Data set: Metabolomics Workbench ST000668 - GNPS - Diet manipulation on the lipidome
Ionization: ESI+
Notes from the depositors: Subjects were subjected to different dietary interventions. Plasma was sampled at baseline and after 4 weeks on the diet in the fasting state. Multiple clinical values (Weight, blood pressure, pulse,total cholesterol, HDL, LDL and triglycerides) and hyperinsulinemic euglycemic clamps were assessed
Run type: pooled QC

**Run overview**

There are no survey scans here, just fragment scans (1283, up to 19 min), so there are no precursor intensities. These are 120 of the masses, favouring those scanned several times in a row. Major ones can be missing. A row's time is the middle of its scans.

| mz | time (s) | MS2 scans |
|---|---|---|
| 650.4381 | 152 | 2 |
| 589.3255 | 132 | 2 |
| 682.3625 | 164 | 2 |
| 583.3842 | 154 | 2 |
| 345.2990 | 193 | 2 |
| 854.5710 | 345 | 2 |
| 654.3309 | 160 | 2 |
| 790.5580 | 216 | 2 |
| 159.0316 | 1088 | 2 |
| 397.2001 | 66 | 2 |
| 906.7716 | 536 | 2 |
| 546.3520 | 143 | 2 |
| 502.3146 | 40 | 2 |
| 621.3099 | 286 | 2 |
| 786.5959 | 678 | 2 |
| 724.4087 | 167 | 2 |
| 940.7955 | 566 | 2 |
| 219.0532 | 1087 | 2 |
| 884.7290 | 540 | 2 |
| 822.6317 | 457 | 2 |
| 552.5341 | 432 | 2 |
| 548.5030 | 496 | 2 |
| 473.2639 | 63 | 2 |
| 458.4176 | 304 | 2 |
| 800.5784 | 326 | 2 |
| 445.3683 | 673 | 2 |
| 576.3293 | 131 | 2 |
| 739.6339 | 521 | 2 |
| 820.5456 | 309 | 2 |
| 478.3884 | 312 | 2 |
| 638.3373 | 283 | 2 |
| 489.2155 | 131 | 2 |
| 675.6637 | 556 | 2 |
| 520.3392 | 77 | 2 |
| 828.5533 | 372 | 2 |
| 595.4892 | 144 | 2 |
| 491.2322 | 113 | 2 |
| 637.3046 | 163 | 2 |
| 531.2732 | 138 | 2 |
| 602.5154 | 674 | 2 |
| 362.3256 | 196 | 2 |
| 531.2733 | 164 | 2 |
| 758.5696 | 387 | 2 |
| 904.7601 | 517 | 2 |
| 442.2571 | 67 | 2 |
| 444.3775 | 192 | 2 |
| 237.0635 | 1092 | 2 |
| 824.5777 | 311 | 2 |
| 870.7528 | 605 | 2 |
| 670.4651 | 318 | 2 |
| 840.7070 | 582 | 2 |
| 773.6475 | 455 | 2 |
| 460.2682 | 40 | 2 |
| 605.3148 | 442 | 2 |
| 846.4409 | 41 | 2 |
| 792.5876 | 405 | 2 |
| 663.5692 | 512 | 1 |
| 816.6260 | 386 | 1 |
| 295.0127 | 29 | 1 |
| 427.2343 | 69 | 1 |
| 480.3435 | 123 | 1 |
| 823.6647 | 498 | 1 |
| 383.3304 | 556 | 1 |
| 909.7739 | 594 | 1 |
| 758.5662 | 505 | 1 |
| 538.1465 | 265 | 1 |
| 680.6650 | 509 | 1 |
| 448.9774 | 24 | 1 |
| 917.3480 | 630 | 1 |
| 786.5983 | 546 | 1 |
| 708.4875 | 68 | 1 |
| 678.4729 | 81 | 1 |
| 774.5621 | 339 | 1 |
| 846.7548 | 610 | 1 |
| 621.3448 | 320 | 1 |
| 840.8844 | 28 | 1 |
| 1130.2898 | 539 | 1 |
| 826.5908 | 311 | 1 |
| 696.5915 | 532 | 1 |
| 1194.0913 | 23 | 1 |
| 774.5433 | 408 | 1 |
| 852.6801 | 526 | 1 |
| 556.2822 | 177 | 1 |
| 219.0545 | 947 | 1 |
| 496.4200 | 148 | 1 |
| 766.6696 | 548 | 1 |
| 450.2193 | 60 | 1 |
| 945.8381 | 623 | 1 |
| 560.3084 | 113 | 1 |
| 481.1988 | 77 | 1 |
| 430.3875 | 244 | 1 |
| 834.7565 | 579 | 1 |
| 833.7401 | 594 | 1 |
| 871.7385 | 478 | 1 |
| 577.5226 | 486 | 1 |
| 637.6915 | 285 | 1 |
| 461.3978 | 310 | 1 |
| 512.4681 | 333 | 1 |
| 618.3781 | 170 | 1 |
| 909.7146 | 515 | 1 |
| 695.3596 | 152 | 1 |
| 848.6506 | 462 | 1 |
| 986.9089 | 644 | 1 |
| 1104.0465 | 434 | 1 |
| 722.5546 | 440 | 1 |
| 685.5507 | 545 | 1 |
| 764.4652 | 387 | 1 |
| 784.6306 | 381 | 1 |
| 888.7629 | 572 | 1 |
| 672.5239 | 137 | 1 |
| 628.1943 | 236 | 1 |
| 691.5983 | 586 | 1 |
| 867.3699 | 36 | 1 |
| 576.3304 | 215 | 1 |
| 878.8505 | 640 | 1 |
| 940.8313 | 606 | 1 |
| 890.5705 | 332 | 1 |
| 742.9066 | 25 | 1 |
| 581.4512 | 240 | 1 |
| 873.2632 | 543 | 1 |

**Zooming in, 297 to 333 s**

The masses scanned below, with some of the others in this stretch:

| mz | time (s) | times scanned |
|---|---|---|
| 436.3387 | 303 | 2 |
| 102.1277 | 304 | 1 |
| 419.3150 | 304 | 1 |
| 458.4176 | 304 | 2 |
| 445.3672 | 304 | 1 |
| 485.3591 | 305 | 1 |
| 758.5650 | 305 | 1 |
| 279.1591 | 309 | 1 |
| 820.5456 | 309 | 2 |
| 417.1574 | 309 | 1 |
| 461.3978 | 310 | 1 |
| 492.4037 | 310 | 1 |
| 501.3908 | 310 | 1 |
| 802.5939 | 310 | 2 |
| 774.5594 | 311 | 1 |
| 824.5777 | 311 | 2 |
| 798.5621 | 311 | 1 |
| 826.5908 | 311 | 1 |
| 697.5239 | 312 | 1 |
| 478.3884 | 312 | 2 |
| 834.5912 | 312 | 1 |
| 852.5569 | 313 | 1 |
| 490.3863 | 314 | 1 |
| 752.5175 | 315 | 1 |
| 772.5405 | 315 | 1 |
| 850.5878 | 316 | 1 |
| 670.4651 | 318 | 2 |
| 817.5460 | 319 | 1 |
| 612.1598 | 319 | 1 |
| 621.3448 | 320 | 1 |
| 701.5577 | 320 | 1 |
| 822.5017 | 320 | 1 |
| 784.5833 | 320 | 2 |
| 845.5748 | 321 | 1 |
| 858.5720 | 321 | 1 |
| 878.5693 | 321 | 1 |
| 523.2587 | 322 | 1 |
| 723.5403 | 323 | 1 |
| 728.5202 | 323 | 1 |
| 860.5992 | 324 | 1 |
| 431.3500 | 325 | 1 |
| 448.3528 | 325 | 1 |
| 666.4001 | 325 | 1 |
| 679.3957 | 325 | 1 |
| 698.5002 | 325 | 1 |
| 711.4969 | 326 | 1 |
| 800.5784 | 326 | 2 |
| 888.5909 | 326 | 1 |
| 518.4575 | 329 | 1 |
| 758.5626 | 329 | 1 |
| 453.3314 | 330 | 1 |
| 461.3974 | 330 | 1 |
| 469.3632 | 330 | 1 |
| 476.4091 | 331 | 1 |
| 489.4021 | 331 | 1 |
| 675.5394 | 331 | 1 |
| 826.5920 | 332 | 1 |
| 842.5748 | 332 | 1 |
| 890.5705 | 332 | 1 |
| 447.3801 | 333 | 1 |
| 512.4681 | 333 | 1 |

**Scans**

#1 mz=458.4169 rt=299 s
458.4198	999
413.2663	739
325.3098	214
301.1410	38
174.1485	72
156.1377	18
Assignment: Tentative composition C27H56NO4+.

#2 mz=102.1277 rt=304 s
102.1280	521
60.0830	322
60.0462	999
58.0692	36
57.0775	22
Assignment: Tentative composition C6H16N+. Some main peaks are unassigned, so the spectrum may be mixed.

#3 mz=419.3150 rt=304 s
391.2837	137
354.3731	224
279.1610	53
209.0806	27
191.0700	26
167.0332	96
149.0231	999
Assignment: Tentative composition C26H43O4+. Likely class: Benzene and substituted derivatives.
Peaks:
- 149.0231: C8H5O3+
- 167.0332: C8H7O4+
- 279.1610: C16H23O4+
- 391.2837: C24H39O4+
Possible structures for C26H42O4 [M+H]+ (probability):
- Octyl decyl phthalate, CCCCCCCCCCOC(=O)c1ccccc1C(=O)OCCCCCCCC: 0.11
- Diisononyl phthalate, CC(C)CCCCCCOC(=O)c1ccccc1C(=O)OCCCCCCC(C)C: 0.06
- Dinonyl phthalate, CCCCCCCCCOC(=O)c1ccccc1C(=O)OCCCCCCCCC: 0.05
- 2-O-decan-2-yl 1-O-octyl benzene-1,2-dicarboxylate, CCCCCCCCOC(=O)c1ccccc1C(=O)OC(C)CCCCCCCC: 0.04
- 1-O-heptyl 2-O-(9-methyldecyl) benzene-1,2-dicarboxylate, CCCCCCCOC(=O)c1ccccc1C(=O)OCCCCCCCCC(C)C: 0.04
- other: 0.70

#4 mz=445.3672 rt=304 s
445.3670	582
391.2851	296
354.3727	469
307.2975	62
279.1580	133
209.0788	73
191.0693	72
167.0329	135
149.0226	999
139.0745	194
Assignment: Tentative composition C29H49O3+.
Peaks:
- 139.0745: C8H11O2+
- 149.0226: C8H5O3+
- 191.0693: C11H11O3+
- 307.2975: C21H39O+
- 445.3670: C29H49O3+ precursor

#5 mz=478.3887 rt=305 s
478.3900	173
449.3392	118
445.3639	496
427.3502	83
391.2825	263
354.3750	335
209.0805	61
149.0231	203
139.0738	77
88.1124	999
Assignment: Tentative composition C29H52NO4+.
Peaks:
- 88.1124: C5H14N+
- 149.0231: C8H5O3+
- 209.0805: C11H13O4+
- 354.3750: C23H48NO+
- 391.2825: C24H39O4+
- 478.3900: C29H52NO4+ precursor

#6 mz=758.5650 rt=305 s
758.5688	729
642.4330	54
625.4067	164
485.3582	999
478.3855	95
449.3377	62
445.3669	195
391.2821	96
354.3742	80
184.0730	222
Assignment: C42H81NO8P+; most likely C42H80NO8P as [M+H]+. No structure assigned.
Peaks:
- 184.0730: C5H15NO4P+
- 354.3742: C23H48NO+
- 391.2821: C24H39O4+
- 445.3669: C29H49O3+
- 449.3377: C24H50O5P+
- 485.3582: C24H54O7P+
- 758.5688: C42H81NO8P+ precursor

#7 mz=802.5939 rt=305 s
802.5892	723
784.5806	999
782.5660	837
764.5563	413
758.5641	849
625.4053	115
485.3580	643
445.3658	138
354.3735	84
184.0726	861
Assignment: A weak lead: PC 36:2;O, C44H84NO9P, [M+H]+.
Peaks:
- 184.0726: C5H15NO4P+
- 354.3735: C23H48NO+
- 445.3658: C29H49O3+
- 485.3580: C24H54O7P+
- 758.5641: C42H81NO8P+
- 784.5806: C44H83NO8P+
- 802.5892: C44H85NO9P+ precursor

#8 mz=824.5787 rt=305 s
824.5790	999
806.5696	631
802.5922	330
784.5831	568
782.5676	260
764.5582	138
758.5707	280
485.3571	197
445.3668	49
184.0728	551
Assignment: Appears at about the same time as scan 7, and the two masses fit one molecule, C44H84NO9P, as [M+H]+ there and [M+Na]+ here. From this scan alone: Probably PC 38:5;O, C46H82NO9P, as [M+H]+. A better scan would help confirm this.
Peaks:
- 184.0728: C5H15NO4P+
- 445.3668: C29H49O3+
- 758.5707: C42H81NO8P+
- 764.5582: C44H79NO7P+
- 782.5676: C44H81NO8P+
- 806.5696: C46H81NO8P+
- 824.5790: C46H83NO9P+ precursor

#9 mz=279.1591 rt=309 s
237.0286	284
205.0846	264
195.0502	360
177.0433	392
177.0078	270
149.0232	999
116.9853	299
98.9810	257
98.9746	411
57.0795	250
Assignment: C16H23O4+; most likely C16H22O4 as [M+H]+. No structure assigned. Some main peaks are unassigned, so the spectrum may be mixed.

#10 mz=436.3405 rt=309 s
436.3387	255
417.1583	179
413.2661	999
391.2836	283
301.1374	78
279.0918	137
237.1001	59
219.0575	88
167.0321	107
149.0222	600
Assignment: The ion is C26H46NO4+. A better scan would help confirm this. Some main peaks are unassigned, so the spectrum may be mixed.

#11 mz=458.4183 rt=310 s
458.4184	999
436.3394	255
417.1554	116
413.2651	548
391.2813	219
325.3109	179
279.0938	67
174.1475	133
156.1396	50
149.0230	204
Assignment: The ion is C27H56NO4+. A better scan would help confirm this.

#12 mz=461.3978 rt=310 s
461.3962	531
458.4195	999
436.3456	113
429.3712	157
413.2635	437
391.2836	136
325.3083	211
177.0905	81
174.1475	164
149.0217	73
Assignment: Tentative composition C30H53O3+. A better scan would help confirm this. Some main peaks are unassigned, so the spectrum may be mixed.

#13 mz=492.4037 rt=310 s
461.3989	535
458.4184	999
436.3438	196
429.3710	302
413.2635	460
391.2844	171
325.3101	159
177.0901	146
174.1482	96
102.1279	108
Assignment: Tentative composition C30H54NO4+. A better scan would help confirm this.

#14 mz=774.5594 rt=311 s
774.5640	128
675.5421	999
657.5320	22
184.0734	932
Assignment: Tentative composition C42H81NO9P+. A better scan would help confirm this.

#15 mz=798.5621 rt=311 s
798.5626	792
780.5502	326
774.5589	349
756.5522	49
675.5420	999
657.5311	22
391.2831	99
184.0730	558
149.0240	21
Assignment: The ion is C44H81NO9P+.

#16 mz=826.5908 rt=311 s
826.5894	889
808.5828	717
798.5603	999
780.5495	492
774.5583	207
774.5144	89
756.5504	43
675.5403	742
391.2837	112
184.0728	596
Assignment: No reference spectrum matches. No formula scored well. Mass differences fit H2O to 808.5828, C2H4 to 798.5603, C2H6O to 780.5495.

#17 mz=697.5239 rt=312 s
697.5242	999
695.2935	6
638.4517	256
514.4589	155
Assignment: Lipid SM 32:1;O2 (C37H75N2O6P, [M+Na]+); chains and positions are not fixed.
Peaks:
- 638.4517: C34H66NNaO6P+
- 697.5242: C37H75N2NaO6P+ precursor

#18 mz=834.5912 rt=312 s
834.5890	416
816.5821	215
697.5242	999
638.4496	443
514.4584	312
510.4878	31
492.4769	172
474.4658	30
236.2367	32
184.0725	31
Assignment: C44H84NO13+; most likely C44H83NO13 as [M+H]+. No structure assigned. Likely class: Sphingolipids.
Peaks:
- 492.4769: C32H62NO2+
- 638.4496: C32H64NO11+
- 697.5242: C40H73O9+
- 816.5821: C44H82NO12+
- 834.5890: C44H84NO13+ precursor

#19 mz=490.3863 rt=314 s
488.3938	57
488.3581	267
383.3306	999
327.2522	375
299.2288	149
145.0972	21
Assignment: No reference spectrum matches. Formula candidates: C30H52NO4+ 0.09.

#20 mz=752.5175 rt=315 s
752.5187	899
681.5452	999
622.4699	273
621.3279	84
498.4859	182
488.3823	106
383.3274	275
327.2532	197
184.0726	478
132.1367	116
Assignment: Tentative composition C42H75NO8P+. A better scan would help confirm this.

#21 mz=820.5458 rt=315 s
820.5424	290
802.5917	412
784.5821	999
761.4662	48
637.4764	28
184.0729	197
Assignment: Tentative composition C44H80NNaO9P+. A better scan would help confirm this. Some main peaks are unassigned, so the spectrum may be mixed.

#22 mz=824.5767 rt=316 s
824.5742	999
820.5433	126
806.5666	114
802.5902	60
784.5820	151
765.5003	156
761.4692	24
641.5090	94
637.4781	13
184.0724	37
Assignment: Elutes with scan 7, and together they fit one molecule, C44H84NO9P, as [M+H]+ there and [M+Na]+ here. From this scan alone: A weak lead: PC 38:5;O, C46H82NO9P, [M+H]+. This ion alone may not settle the call.
Peaks:
- 184.0724: C5H15NO4P+
- 637.4781: C34H70O8P+
- 765.5003: C43H74O9P+
- 806.5666: C46H81NO8P+
- 824.5742: C46H83NO9P+ precursor

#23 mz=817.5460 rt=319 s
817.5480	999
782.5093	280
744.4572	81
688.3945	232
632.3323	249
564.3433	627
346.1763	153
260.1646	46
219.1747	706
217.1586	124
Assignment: C48H73N4O7+; most likely C48H69N3O7 as [M+NH4]+. No structure assigned.
Peaks:
- 217.1586: C15H21O+
- 219.1747: C15H23O+
- 260.1646: C16H22NO2+
- 346.1763: C18H24N3O4+
- 564.3433: C33H46N3O5+
- 632.3323: C36H46N3O7+
- 688.3945: C40H54N3O7+
- 744.4572: C44H62N3O7+
- 782.5093: C48H68N3O6+
- 817.5480: C48H73N4O7+ precursor
Possible structures for C48H69N3O7 [M+NH4]+ (probability):
- CC(C)(C)c1cc(Cn2c(=O)n(Cc3cc(C(C)(C)C)c(O)c(C(C)(C)C)c3)c(=O)n(C(O)c3cc(C(C)(C)C)c(O)c(C(C)(C)C)c3)c2=O)cc(C(C)(C)C)c1O (in silico): 0.12
- CC(C)(C)c1cc(Cn2c(=O)n(Cc3cc(C(C)(C)C)c(O)c(C(C)(C)C)c3)c(=O)n(Cc3cc(C(C)(C)C)c(O)c(C(C)(C)CO)c3)c2=O)cc(C(C)(C)C)c1O (in silico): 0.04
- other: 0.84

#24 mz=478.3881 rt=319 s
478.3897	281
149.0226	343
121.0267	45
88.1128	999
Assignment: Tentative composition C29H52NO4+.
Peaks:
- 88.1128: C5H14N+
- 149.0226: C8H5O3+
- 478.3897: C29H52NO4+ precursor

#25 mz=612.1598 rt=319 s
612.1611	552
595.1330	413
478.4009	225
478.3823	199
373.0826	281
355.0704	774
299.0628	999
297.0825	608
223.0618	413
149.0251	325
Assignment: Reads as siloxane background ion.

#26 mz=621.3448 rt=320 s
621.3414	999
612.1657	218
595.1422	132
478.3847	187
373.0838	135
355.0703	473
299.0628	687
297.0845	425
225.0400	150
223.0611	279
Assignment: Reads as siloxane background ion.

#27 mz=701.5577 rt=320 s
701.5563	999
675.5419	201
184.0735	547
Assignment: Fragments are those of a sphingomyelin. Mass fits SM 34:2;O2, C39H77N2O6P, as [M+H]+. Sum composition; the individual chains are not resolved.
Peaks:
- 184.0735: C5H15NO4P+
- 675.5419: C37H76N2O6P+
- 701.5563: C39H78N2O6P+ precursor

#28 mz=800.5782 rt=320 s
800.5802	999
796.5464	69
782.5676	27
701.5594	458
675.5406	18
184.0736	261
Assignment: Tentative composition C44H83NO9P+.

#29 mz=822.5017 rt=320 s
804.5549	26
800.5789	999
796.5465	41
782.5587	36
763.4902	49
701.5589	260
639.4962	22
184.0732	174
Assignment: Elutes with scan 23, and the two masses fit one molecule, C48H69N3O7, as [M+NH4]+ there and [M+Na]+ here. That would make the ion C48H69N3NaO7+.

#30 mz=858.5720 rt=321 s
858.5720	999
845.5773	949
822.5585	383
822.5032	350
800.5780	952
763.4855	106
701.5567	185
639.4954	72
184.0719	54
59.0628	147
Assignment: Tentative composition C50H76N5O7+. This ion alone may not settle the call.

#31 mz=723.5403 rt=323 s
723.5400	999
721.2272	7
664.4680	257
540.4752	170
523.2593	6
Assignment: Elutes with scan 27, and the two masses fit one molecule, C39H77N2O6P, as [M+H]+ there and [M+Na]+ here. A weak lead: SM 34:2;O2, C39H77N2O6P, [M+Na]+.
Peaks:
- 664.4680: C36H68NNaO6P+
- 723.5400: C39H77N2NaO6P+ precursor

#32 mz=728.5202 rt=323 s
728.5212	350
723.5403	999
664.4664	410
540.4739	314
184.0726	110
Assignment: Tentative composition C40H75NO8P+. A better scan would help confirm this.

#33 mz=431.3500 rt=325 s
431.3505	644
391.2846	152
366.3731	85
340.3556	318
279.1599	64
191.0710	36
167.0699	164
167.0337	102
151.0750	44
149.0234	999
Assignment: Tentative composition C28H47O3+.
Peaks:
- 149.0234: C8H5O3+
- 151.0750: C9H11O2+
- 167.0699: C9H11O3+
- 431.3505: C28H47O3+ precursor

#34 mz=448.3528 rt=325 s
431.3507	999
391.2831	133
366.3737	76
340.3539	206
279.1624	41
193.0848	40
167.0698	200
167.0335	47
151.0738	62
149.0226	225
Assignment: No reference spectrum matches. Formula candidates: C26H46N3O3+ 0.20.

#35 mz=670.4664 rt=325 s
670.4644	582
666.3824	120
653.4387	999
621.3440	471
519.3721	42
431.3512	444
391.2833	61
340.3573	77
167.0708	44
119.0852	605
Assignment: C40H64NO7+; most likely C40H60O7 as [M+NH4]+. No structure assigned. A better scan would help confirm this.
Peaks:
- 119.0852: C9H11+
- 167.0708: C9H11O3+
- 340.3573: C22H46NO+
- 391.2833: C24H39O4+
- 431.3512: C28H47O3+
- 653.4387: C40H61O7+
- 670.4644: C40H64NO7+ precursor
Possible structures for C40H60O7 [M+NH4]+ (probability):
- CCCCCCCCCCCCCCCCCC(=O)OCC(O)C1OC(c2ccc(C)cc2)OC2COC(c3ccc(C)cc3)OC21: 0.27
- other: 0.73

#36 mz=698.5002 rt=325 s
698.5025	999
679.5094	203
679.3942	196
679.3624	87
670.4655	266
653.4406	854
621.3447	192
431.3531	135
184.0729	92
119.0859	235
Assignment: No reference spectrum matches. Formula candidates: C42H68NO7+ 0.26. Mass differences fit C2H4 to 670.4655, C2H7N to 653.4406. Small ions: 119.0859 C9H11+.

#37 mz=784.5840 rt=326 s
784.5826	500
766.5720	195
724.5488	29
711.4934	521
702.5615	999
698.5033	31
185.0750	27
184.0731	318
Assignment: C44H83NO8P+; most likely C44H82NO8P as [M+H]+. No structure assigned. Likely class: Glycerophospholipids.
Peaks:
- 184.0731: C5H15NO4P+
- 711.4934: C40H72O8P+
- 766.5720: C44H81NO7P+
- 784.5826: C44H83NO8P+ precursor

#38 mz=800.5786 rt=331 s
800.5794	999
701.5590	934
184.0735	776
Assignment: Tentative composition C44H83NO9P+.

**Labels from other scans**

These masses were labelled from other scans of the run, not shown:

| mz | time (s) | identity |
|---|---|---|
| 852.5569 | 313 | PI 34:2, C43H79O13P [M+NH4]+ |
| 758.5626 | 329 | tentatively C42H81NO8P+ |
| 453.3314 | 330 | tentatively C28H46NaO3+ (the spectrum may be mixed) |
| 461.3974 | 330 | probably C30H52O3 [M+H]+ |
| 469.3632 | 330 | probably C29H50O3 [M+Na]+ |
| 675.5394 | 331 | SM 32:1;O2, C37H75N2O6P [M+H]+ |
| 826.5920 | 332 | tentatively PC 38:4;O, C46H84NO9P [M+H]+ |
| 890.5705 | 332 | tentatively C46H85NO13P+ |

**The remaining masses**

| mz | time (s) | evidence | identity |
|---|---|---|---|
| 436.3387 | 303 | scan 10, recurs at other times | probably C26H46NO4+ (the spectrum may be mixed) (perhaps background, or a peak's tail) |
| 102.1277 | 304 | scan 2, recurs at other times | tentatively C6H16N+ (the spectrum may be mixed) (perhaps background, or a peak's tail) |
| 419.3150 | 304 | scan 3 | tentatively C26H43O4+ |
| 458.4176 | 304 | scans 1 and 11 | tentatively C27H56NO4+ |
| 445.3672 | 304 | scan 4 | tentatively C29H49O3+ |
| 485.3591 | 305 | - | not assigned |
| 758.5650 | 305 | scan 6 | probably C42H80NO8P [M+H]+ |
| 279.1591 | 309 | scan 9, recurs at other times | probably C16H22O4 [M+H]+ (the spectrum may be mixed) (perhaps background, or a peak's tail) |
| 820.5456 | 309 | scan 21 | tentatively C44H80NNaO9P+ (the spectrum may be mixed) |
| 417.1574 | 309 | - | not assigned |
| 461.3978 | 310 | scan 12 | tentatively C30H53O3+ (the spectrum may be mixed) |
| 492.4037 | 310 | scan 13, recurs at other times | tentatively C30H54NO4+ (perhaps background, or a peak's tail) |
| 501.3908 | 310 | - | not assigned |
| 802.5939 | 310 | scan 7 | tentatively PC 36:2;O, C44H84NO9P [M+H]+ |
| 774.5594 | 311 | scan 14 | tentatively C42H81NO9P+ |
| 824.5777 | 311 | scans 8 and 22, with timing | likely PC 38:5;O, C46H82NO9P [M+H]+, though it may just be [M+Na]+ of the molecule that gives 802.5939 (tentatively PC 36:2;O) |
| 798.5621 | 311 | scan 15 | probably C44H81NO9P+ |
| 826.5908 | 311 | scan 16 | not assigned |
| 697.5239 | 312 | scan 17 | SM 32:1;O2, C37H75N2O6P [M+Na]+ |
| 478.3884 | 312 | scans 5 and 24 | tentatively C29H52NO4+ |
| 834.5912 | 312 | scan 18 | probably C44H83NO13 [M+H]+ |
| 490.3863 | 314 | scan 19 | not assigned |
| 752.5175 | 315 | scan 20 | tentatively C42H75NO8P+ |
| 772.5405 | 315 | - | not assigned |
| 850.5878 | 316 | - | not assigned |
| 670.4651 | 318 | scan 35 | probably C40H60O7 [M+NH4]+ |
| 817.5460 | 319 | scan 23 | probably C48H69N3O7 [M+NH4]+ |
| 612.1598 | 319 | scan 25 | probably a siloxane background ion |
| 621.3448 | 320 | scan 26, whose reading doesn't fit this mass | not assigned |
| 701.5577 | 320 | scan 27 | SM 34:2;O2, C39H77N2O6P [M+H]+ |
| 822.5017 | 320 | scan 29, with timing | probably [M+Na]+ of the molecule that gives 817.5460 (C48H69N3O7) |
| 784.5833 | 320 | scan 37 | probably C44H82NO8P [M+H]+ |
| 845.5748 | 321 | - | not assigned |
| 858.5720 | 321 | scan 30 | tentatively C50H76N5O7+ |
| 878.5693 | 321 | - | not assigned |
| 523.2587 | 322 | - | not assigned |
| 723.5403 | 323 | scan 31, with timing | probably [M+Na]+ of the molecule that gives 701.5577 (SM 34:2;O2) |
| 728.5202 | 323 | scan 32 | tentatively C40H75NO8P+ |
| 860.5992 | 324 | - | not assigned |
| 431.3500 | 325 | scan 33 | tentatively C28H47O3+ |
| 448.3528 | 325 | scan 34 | not assigned |
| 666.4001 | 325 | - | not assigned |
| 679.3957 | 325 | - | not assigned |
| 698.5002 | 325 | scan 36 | not assigned |
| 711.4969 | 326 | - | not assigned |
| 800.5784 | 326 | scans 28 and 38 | tentatively C44H83NO9P+ |
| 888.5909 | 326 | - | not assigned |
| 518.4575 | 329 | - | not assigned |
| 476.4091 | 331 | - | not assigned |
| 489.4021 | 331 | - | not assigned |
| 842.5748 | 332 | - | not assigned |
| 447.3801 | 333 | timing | probably [M+H]+ of the molecule that gives 469.3632 (C29H50O3) |
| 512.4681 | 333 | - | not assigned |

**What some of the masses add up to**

- At 319 s, 2 masses probably come from one molecule, C48H69N3O7: 817.5460 [M+NH4]+ and 822.5017 [M+Na]+.
- At 320 s, 2 masses probably come from one molecule, SM 34:2;O2 (C39H77N2O6P): 701.5577 [M+H]+ and 723.5403 [M+Na]+.
- At 330 s, 2 masses probably come from one molecule, C29H50O3: 469.3632 [M+Na]+ and 447.3801 [M+H]+.